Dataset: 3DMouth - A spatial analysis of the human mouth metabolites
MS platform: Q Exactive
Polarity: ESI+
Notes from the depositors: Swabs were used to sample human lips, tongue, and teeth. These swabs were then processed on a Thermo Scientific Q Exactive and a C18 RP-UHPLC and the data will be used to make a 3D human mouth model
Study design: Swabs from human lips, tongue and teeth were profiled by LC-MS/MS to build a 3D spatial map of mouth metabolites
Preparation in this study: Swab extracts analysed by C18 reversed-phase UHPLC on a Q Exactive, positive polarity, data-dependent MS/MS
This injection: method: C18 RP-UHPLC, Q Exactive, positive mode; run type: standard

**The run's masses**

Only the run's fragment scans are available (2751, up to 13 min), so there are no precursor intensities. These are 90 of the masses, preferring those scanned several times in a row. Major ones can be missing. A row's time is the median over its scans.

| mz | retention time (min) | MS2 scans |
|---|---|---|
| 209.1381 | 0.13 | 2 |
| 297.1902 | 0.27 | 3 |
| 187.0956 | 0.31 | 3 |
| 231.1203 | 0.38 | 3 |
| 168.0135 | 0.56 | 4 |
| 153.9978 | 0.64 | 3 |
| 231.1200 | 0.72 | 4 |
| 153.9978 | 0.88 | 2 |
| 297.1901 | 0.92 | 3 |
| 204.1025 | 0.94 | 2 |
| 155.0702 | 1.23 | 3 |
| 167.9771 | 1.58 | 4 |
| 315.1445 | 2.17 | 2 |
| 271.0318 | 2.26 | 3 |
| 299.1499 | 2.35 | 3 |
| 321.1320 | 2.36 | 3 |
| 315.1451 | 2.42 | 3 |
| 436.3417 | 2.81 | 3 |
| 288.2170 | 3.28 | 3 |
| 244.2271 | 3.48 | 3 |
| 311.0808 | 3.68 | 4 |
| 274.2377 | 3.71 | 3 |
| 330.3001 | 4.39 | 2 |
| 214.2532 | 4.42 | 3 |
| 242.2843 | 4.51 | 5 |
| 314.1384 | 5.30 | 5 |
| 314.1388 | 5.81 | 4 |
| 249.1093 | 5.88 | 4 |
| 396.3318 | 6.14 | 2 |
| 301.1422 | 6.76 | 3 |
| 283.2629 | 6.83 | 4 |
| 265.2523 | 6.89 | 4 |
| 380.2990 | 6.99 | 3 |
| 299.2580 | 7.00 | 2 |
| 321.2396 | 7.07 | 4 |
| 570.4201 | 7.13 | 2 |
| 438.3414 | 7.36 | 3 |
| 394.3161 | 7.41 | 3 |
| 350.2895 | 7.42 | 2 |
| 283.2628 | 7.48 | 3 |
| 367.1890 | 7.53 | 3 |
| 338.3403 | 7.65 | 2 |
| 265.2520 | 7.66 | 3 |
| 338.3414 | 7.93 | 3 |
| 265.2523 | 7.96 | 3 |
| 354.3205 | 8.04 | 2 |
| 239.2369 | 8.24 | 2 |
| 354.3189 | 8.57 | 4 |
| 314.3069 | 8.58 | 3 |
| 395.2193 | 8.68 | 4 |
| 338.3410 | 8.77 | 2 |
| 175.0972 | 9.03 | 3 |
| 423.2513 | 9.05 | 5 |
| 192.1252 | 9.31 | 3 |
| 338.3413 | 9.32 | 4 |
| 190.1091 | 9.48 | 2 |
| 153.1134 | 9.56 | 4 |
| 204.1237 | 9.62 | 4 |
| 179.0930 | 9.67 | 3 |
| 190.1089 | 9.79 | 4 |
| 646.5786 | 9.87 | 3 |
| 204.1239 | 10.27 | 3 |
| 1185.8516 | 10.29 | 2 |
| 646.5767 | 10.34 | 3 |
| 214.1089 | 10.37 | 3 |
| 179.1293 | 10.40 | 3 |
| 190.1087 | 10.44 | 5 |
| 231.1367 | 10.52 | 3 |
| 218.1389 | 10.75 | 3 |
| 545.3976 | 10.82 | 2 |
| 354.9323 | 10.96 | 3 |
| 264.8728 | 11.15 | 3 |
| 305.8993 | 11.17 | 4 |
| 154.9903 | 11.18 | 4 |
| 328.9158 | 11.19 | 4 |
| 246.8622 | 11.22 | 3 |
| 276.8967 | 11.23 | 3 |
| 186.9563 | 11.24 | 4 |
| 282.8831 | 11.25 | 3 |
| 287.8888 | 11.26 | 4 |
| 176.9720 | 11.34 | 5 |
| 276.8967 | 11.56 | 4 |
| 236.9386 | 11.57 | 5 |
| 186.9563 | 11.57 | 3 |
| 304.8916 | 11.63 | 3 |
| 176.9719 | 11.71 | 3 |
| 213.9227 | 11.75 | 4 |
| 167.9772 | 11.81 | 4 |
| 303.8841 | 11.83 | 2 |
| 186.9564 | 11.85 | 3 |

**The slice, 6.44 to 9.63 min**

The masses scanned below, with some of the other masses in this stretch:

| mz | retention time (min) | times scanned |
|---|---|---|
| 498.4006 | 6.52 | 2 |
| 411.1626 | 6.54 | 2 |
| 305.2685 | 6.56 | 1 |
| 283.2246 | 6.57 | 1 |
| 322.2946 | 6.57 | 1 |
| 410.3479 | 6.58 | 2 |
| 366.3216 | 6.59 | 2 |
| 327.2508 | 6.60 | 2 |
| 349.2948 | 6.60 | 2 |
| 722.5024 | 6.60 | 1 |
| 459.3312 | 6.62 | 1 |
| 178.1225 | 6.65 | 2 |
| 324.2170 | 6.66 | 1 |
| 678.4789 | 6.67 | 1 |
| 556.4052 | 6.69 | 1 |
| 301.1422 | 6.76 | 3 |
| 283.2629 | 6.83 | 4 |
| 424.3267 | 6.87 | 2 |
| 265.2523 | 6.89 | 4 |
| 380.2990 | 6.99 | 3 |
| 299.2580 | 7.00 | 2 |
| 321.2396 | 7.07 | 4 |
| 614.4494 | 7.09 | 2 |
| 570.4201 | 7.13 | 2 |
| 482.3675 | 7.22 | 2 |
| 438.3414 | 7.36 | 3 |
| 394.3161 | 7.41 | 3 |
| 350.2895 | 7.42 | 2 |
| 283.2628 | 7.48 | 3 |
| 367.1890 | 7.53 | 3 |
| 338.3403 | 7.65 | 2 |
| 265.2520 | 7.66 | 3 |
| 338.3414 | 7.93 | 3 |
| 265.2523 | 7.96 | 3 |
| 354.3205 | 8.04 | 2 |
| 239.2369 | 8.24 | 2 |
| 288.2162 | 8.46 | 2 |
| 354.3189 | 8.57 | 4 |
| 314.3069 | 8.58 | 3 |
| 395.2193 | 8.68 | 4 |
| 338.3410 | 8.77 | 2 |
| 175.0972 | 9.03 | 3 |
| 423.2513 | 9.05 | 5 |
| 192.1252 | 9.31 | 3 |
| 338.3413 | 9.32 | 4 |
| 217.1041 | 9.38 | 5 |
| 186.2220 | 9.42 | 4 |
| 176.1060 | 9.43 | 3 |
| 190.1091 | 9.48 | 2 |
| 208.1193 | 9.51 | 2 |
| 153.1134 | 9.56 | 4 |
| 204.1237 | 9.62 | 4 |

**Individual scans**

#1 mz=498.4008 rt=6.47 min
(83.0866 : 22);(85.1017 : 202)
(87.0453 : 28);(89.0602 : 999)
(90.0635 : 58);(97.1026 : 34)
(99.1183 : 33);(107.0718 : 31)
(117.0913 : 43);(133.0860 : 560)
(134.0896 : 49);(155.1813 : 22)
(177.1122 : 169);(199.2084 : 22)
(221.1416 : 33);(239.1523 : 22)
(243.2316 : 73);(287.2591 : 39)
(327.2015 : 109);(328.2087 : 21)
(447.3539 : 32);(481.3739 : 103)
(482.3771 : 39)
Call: [M+NH4]+ of C25H52O8; a weak lead is CCCCCCCCCCCOCCOCCOCCOCCOCCOCCOCCO or something close to it. Likely class: Organooxygen compounds.
Assigned peaks:
85.1017 C6H13+
89.0602 C4H9O2+
117.0913 C6H13O2+
133.0860 C6H13O3+
177.1122 C8H17O4+
243.2316 C15H31O2+
327.2015 C14H31O8+
481.3739 C25H53O8+

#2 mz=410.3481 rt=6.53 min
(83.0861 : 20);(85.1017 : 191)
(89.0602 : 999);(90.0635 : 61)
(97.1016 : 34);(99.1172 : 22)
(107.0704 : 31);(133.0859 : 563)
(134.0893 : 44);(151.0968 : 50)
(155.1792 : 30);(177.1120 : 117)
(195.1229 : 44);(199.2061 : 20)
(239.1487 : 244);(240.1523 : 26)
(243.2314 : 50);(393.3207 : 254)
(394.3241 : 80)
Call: [M+NH4]+ of C21H44O6; a weak lead is 2-[2-[2-[2-(2-undecoxyethoxy)ethoxy]ethoxy]ethoxy]ethanol, CCCCCCCCCCCOCCOCCOCCOCCOCCO or something close to it. Likely class: Organooxygen compounds.
Assigned peaks:
85.1017 C6H13+
151.0968 C6H15O4+
195.1229 C8H19O5+
239.1487 C10H23O6+
393.3207 C21H45O6+

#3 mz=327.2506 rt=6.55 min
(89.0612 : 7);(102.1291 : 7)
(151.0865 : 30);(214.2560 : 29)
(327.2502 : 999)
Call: Best ion formula, uncertain: C17H36NaO4+. This ion alone may not settle the call.

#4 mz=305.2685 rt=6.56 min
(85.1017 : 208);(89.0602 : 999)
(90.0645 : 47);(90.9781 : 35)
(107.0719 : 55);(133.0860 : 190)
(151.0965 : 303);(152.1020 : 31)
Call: [M+H]+ of C17H36O4; a weak lead is 2-[2-(2-undecoxyethoxy)ethoxy]ethanol, CCCCCCCCCCCOCCOCCOCCO or something close to it. Likely class: Organooxygen compounds.
Assigned peaks:
85.1017 C6H13+
107.0719 C4H11O3+
151.0965 C6H15O4+

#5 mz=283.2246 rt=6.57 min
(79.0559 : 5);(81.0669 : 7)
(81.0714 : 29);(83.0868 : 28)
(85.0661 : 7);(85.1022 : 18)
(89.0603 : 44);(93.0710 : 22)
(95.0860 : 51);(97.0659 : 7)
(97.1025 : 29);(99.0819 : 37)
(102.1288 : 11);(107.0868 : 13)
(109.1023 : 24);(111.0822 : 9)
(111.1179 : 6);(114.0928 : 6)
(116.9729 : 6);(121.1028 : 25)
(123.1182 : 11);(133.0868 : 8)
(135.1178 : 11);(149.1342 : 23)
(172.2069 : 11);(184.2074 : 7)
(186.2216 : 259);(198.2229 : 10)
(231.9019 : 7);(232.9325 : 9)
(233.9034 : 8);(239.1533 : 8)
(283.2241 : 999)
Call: Best ion formula, uncertain: C15H32NaO3+. This ion alone may not settle the call.

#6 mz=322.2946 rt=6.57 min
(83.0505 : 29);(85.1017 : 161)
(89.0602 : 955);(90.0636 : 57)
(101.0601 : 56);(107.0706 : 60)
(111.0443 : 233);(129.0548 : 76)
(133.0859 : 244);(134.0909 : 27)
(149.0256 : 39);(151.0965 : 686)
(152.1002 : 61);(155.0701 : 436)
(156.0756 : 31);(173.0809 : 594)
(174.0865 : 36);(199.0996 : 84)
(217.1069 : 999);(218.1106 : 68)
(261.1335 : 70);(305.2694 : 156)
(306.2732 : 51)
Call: Comes out with scan 4, and together they fit one molecule, C17H36O4, as [M+H]+ there and [M+NH4]+ here. The ion is then C17H40NO4+.

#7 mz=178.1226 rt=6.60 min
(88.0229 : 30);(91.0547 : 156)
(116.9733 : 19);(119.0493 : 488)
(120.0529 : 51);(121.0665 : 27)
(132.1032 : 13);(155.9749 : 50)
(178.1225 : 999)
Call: Composition C11H16NO+; not identified further. A better scan would help confirm this.
Assigned peaks:
91.0547 C7H7+
119.0493 C8H7O+
121.0665 C8H9O+
178.1225 C11H16NO+ precursor

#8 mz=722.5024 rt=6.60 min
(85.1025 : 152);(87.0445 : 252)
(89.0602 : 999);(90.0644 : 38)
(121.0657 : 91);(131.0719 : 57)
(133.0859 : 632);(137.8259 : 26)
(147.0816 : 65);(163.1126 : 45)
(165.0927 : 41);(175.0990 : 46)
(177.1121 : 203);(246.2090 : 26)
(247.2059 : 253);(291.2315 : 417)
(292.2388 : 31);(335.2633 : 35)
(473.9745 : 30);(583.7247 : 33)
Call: [M+NH4]+ of C37H68O12; a weak lead is CCCCCCCCCc1ccc(OCCOCCOCCOCCOCCOCCOCCOCCOCCOCCOCCO)cc1 or something close to it. Likely class: Phenol ethers.
Assigned peaks:
85.1025 C6H13+
87.0445 C4H7O2+
89.0602 C4H9O2+
121.0657 C8H9O+
131.0719 C6H11O3+
133.0859 C6H13O3+
147.0816 C10H11O+
163.1126 C11H15O+
165.0927 C10H13O2+
177.1121 C8H17O4+
247.2059 C17H27O+
291.2315 C19H31O2+
Structure candidates for C37H68O12 [M+NH4]+, most likely first:
0.37 CCCCCCCCCc1ccc(OCCOCCOCCOCCOCCOCCOCCOCCOCCOCCOCCO)cc1
0.11 CCCCCCC(C)(C)c1ccc(OCCOCCOCCOCCOCCOCCOCCOCCOCCOCCOCCO)cc1
0.06 CCC(C)CCC(CC)c1ccc(OCCOCCOCCOCCOCCOCCOCCOCCOCCOCCOCCO)cc1
0.46 not listed

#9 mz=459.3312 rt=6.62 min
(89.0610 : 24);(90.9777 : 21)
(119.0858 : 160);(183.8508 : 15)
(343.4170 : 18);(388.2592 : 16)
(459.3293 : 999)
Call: [M+Na]+ of C23H48O7; a weak lead is CCCCCCCCCCCOCCOCCOCCOCCOCCOCCO or something close to it. Likely class: Organooxygen compounds. This ion alone may not settle the call.
Assigned peaks:
89.0610 C4H9O2+
119.0858 C9H11+
459.3293 C23H48NaO7+ precursor

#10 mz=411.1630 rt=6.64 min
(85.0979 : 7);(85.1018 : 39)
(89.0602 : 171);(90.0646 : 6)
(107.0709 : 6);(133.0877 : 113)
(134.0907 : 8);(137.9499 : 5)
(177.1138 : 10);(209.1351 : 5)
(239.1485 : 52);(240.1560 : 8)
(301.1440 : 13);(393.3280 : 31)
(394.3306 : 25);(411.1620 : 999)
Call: Small ions: 133.0877 C6H13O3+, 89.0602 C4H9O2+, 85.1018 C6H13+. Commonly read as 133.0877 (polyethylene glycol unit), 89.0602 (polyethylene glycol unit), though other structures fit. Formula: undetermined. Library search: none.

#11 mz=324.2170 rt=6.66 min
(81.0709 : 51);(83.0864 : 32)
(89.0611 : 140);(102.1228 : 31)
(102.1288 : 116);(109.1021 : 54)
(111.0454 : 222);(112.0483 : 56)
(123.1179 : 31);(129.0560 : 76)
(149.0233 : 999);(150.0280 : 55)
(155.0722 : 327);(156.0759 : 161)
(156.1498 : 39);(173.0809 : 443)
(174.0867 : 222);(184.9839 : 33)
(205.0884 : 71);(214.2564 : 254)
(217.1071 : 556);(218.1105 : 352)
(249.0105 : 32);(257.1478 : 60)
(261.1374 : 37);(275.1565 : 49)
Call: Best ion formula, uncertain: C18H30NO4+.
Assigned peaks:
81.0709 C6H9+
109.1021 C8H13+
111.0454 C6H7O2+
129.0560 C6H9O3+
149.0233 C8H5O3+
173.0809 C8H13O4+

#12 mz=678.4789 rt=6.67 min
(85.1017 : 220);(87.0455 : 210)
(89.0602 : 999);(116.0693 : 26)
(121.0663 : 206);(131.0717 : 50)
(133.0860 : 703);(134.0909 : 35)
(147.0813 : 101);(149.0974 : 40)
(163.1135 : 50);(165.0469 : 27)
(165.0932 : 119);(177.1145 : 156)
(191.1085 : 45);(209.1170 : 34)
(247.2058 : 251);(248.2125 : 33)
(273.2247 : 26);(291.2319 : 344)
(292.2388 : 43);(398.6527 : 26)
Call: [M+NH4]+ of C35H64O11; a weak lead is CCCCCCCCCc1ccc(OCCOCCOCCOCCOCCOCCOCCOCCOCCOCCO)cc1 or something close to it. Likely class: Phenol ethers.
Assigned peaks:
85.1017 C6H13+
87.0455 C4H7O2+
89.0602 C4H9O2+
121.0663 C8H9O+
131.0717 C6H11O3+
133.0860 C6H13O3+
147.0813 C10H11O+
163.1135 C11H15O+
191.1085 C12H15O2+
247.2058 C17H27O+
291.2319 C19H31O2+
Structure candidates for C35H64O11 [M+NH4]+, most likely first:
0.18 CCCCCCCCCc1ccc(OCCOCCOCCOCCOCCOCCOCCOCCOCCOCCO)cc1
0.14 CCCCCCC(C)(C)c1ccc(OCCOCCOCCOCCOCCOCCOCCOCCOCCOCCO)cc1
0.06 CC(C)CC(C)CC(C)c1ccc(OCCOCCOCCOCCOCCOCCOCCOCCOCCOCCO)cc1
0.62 not listed

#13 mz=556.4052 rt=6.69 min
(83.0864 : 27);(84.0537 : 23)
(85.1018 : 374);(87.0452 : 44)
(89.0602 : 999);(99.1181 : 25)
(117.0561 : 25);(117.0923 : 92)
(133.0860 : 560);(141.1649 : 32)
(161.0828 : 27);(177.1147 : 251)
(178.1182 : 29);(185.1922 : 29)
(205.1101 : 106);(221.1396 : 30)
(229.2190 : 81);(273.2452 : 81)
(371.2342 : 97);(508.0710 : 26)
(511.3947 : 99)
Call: Best ion formula, uncertain: C27H58NO10+. A better scan would help confirm this.
Assigned peaks:
85.1018 C6H13+
87.0452 C4H7O2+
89.0602 C4H9O2+
117.0923 C6H13O2+
133.0860 C6H13O3+
177.1147 C11H15NO+•
205.1101 C12H15NO2+•
273.2452 C16H33O3+

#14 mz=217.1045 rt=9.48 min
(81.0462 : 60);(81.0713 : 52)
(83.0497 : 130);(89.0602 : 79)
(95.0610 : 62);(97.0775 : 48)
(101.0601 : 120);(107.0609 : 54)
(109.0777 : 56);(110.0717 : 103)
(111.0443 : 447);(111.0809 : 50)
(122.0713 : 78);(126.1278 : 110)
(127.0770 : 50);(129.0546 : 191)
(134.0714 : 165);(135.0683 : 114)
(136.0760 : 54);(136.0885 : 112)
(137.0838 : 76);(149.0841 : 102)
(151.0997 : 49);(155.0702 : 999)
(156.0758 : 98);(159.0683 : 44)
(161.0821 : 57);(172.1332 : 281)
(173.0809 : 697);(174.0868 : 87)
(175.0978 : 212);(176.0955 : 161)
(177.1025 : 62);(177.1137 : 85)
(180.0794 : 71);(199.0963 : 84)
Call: Small ions: 134.0714 C7H8N3+, 122.0713 C6H8N3+, 89.0602 C4H9O2+, 81.0713 C6H9+. Formula: undetermined. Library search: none.

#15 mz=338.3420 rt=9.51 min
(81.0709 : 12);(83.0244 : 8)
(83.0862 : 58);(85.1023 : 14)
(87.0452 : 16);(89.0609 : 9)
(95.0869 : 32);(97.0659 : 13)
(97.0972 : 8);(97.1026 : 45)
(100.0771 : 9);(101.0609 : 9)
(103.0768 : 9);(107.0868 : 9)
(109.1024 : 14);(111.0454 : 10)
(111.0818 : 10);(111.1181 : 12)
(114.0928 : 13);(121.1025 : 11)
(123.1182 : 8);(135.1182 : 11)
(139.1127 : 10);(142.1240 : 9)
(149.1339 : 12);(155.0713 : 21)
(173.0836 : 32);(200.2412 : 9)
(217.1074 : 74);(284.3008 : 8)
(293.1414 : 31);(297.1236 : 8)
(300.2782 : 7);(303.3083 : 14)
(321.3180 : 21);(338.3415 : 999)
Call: Composition C22H44NO+; not identified further.
Assigned peaks:
81.0709 C6H9+
83.0862 C6H11+
85.1023 C6H13+
95.0869 C7H11+
97.0659 C6H9O+
97.1026 C7H13+
100.0771 C5H10NO+
107.0868 C8H11+
109.1024 C8H13+
111.0818 C7H11O+
111.1181 C8H15+
114.0928 C6H12NO+
121.1025 C9H13+
123.1182 C9H15+
135.1182 C10H15+
139.1127 C9H15O+
142.1240 C8H16NO+
149.1339 C11H17+
321.3180 C22H41O+
338.3415 C22H44NO+ precursor

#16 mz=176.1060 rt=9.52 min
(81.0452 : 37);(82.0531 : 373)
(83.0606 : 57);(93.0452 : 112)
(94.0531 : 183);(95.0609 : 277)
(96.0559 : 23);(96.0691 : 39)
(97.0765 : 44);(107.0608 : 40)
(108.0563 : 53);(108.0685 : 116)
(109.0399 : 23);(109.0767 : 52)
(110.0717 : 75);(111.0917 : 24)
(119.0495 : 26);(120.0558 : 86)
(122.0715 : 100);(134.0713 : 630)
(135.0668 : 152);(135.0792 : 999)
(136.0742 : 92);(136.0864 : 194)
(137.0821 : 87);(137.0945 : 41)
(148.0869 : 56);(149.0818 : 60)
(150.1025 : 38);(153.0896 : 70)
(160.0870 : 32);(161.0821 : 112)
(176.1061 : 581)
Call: Small ions: 134.0713 C7H8N3+, 122.0715 C6H8N3+, 120.0558 C6H6N3+, 109.0767 C6H9N2+. Formula: undetermined. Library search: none.

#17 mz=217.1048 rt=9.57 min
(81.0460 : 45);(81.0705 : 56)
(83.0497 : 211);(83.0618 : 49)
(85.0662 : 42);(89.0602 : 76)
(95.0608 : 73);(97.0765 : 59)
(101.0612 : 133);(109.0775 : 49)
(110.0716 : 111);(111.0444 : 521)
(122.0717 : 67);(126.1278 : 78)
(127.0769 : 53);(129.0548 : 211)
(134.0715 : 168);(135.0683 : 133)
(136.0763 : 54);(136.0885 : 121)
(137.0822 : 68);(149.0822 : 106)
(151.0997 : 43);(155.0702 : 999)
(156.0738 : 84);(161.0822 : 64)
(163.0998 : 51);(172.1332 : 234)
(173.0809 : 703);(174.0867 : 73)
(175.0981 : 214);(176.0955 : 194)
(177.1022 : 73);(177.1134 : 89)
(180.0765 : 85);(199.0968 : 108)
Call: Small ions: 134.0715 C7H8N3+, 97.0765 C5H9N2+, 95.0608 C5H7N2+, 89.0602 C4H9O2+, 81.0705 C6H9+. Formula: undetermined. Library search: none.

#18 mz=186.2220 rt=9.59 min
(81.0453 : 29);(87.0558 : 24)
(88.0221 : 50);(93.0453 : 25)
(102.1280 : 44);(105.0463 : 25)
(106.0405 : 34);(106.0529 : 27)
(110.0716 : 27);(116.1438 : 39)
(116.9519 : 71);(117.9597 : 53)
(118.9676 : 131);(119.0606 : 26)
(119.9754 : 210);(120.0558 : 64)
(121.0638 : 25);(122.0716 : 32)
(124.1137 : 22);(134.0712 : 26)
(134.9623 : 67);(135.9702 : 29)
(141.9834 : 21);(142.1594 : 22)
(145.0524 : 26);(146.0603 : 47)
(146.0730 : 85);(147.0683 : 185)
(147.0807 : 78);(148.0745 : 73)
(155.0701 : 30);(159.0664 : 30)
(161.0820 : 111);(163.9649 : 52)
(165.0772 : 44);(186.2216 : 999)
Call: Best ion formula, uncertain: C12H28N+. Possibly formed in the source.

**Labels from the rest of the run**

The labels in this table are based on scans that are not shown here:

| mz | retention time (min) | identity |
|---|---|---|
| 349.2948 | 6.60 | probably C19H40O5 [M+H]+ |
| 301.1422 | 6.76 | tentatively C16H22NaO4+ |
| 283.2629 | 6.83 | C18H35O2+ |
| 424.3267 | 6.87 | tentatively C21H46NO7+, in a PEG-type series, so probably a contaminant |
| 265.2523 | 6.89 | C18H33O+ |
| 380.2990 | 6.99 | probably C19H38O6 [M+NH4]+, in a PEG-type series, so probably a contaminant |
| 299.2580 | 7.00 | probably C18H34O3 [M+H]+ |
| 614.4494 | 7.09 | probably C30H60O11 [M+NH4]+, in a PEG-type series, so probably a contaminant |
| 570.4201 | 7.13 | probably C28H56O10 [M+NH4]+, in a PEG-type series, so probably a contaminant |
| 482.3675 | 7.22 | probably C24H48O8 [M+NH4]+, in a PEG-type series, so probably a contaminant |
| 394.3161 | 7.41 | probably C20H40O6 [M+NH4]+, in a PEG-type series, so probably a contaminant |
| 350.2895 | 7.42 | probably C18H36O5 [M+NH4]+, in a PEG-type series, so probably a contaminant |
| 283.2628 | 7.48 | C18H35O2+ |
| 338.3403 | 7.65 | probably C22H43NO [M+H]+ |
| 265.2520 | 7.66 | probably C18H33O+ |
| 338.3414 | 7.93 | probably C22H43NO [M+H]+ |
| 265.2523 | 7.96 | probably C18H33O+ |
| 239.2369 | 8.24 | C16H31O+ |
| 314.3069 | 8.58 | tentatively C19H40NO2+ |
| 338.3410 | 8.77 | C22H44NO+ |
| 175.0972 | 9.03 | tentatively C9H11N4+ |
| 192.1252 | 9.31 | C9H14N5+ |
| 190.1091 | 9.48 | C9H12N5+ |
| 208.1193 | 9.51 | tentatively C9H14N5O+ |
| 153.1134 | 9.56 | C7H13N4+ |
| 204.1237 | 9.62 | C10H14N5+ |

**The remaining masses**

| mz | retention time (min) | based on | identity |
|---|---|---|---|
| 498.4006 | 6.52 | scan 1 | tentatively CCCCCCCCCCCOCCOCCOCCOCCOCCOCCOCCO or an isomer, C25H52O8 [M+NH4]+, usually a lab contaminant |
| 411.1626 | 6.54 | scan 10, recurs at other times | no label (perhaps background, or a peak's tail) |
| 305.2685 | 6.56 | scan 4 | tentatively 2-[2-(2-undecoxyethoxy)ethoxy]ethanol or an isomer, C17H36O4 [M+H]+, usually a lab contaminant |
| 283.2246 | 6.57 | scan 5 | tentatively C15H32NaO3+ |
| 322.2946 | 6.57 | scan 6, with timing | probably [M+NH4]+ of the molecule that gives 305.2685 (tentatively 2-[2-(2-undecoxyethoxy)ethoxy]ethanol or an isomer), usually a lab contaminant |
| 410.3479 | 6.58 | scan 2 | tentatively 2-[2-[2-[2-(2-undecoxyethoxy)ethoxy]ethoxy]ethoxy]ethanol or an isomer, C21H44O6 [M+NH4]+, usually a lab contaminant |
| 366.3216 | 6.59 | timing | probably [M+NH4]+ of the molecule that gives 349.2948 (C19H40O5) |
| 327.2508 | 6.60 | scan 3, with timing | probably [M+Na]+ of the molecule that gives 305.2685 (tentatively 2-[2-(2-undecoxyethoxy)ethoxy]ethanol or an isomer), usually a lab contaminant |
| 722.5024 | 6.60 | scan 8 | tentatively CCCCCCCCCc1ccc(OCCOCCOCCOCCOCCOCCOCCOCCOCCOCCOCCO)cc1 or an isomer, C37H68O12 [M+NH4]+, usually a lab contaminant |
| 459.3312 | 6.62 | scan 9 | tentatively CCCCCCCCCCCOCCOCCOCCOCCOCCOCCO or an isomer, C23H48O7 [M+Na]+, usually a lab contaminant |
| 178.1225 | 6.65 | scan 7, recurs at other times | probably C11H16NO+ (perhaps background, or a peak's tail) |
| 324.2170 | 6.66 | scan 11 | tentatively C18H30NO4+ |
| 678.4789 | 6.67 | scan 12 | tentatively CCCCCCCCCc1ccc(OCCOCCOCCOCCOCCOCCOCCOCCOCCOCCO)cc1 or an isomer, C35H64O11 [M+NH4]+, usually a lab contaminant |
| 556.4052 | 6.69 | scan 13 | tentatively C27H58NO10+, in a PEG-type series, so probably a contaminant |
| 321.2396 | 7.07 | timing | probably [M+Na]+ of the molecule that gives 299.2580 (C18H34O3) |
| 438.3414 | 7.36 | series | likely a PEG-type polymer or detergent, in a series 44.026 Da apart in neutral mass |
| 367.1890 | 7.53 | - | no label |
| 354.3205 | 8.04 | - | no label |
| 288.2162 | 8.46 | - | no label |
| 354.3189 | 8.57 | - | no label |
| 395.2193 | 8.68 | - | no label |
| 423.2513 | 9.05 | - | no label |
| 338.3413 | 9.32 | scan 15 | C22H44NO+ |
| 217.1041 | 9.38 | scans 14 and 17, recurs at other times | no label (perhaps background, or a peak's tail) |
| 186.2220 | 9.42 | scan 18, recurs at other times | tentatively C12H28N+ (perhaps background, or a peak's tail) |
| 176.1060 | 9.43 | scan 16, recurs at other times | no label (perhaps background, or a peak's tail) |

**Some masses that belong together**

- At 6.56 min, 3 masses probably come from one molecule, tentatively 2-[2-(2-undecoxyethoxy)ethoxy]ethanol or an isomer (C17H36O4), usually a lab contaminant: 305.2685 [M+H]+, 327.2508 [M+Na]+ and 322.2946 [M+NH4]+.
- At 6.60 min, 2 masses probably come from one molecule, C19H40O5: 349.2948 [M+H]+ and 366.3216 [M+NH4]+.
- At 7.00 min, 2 masses probably come from one molecule, C18H34O3: 299.2580 [M+H]+ and 321.2396 [M+Na]+.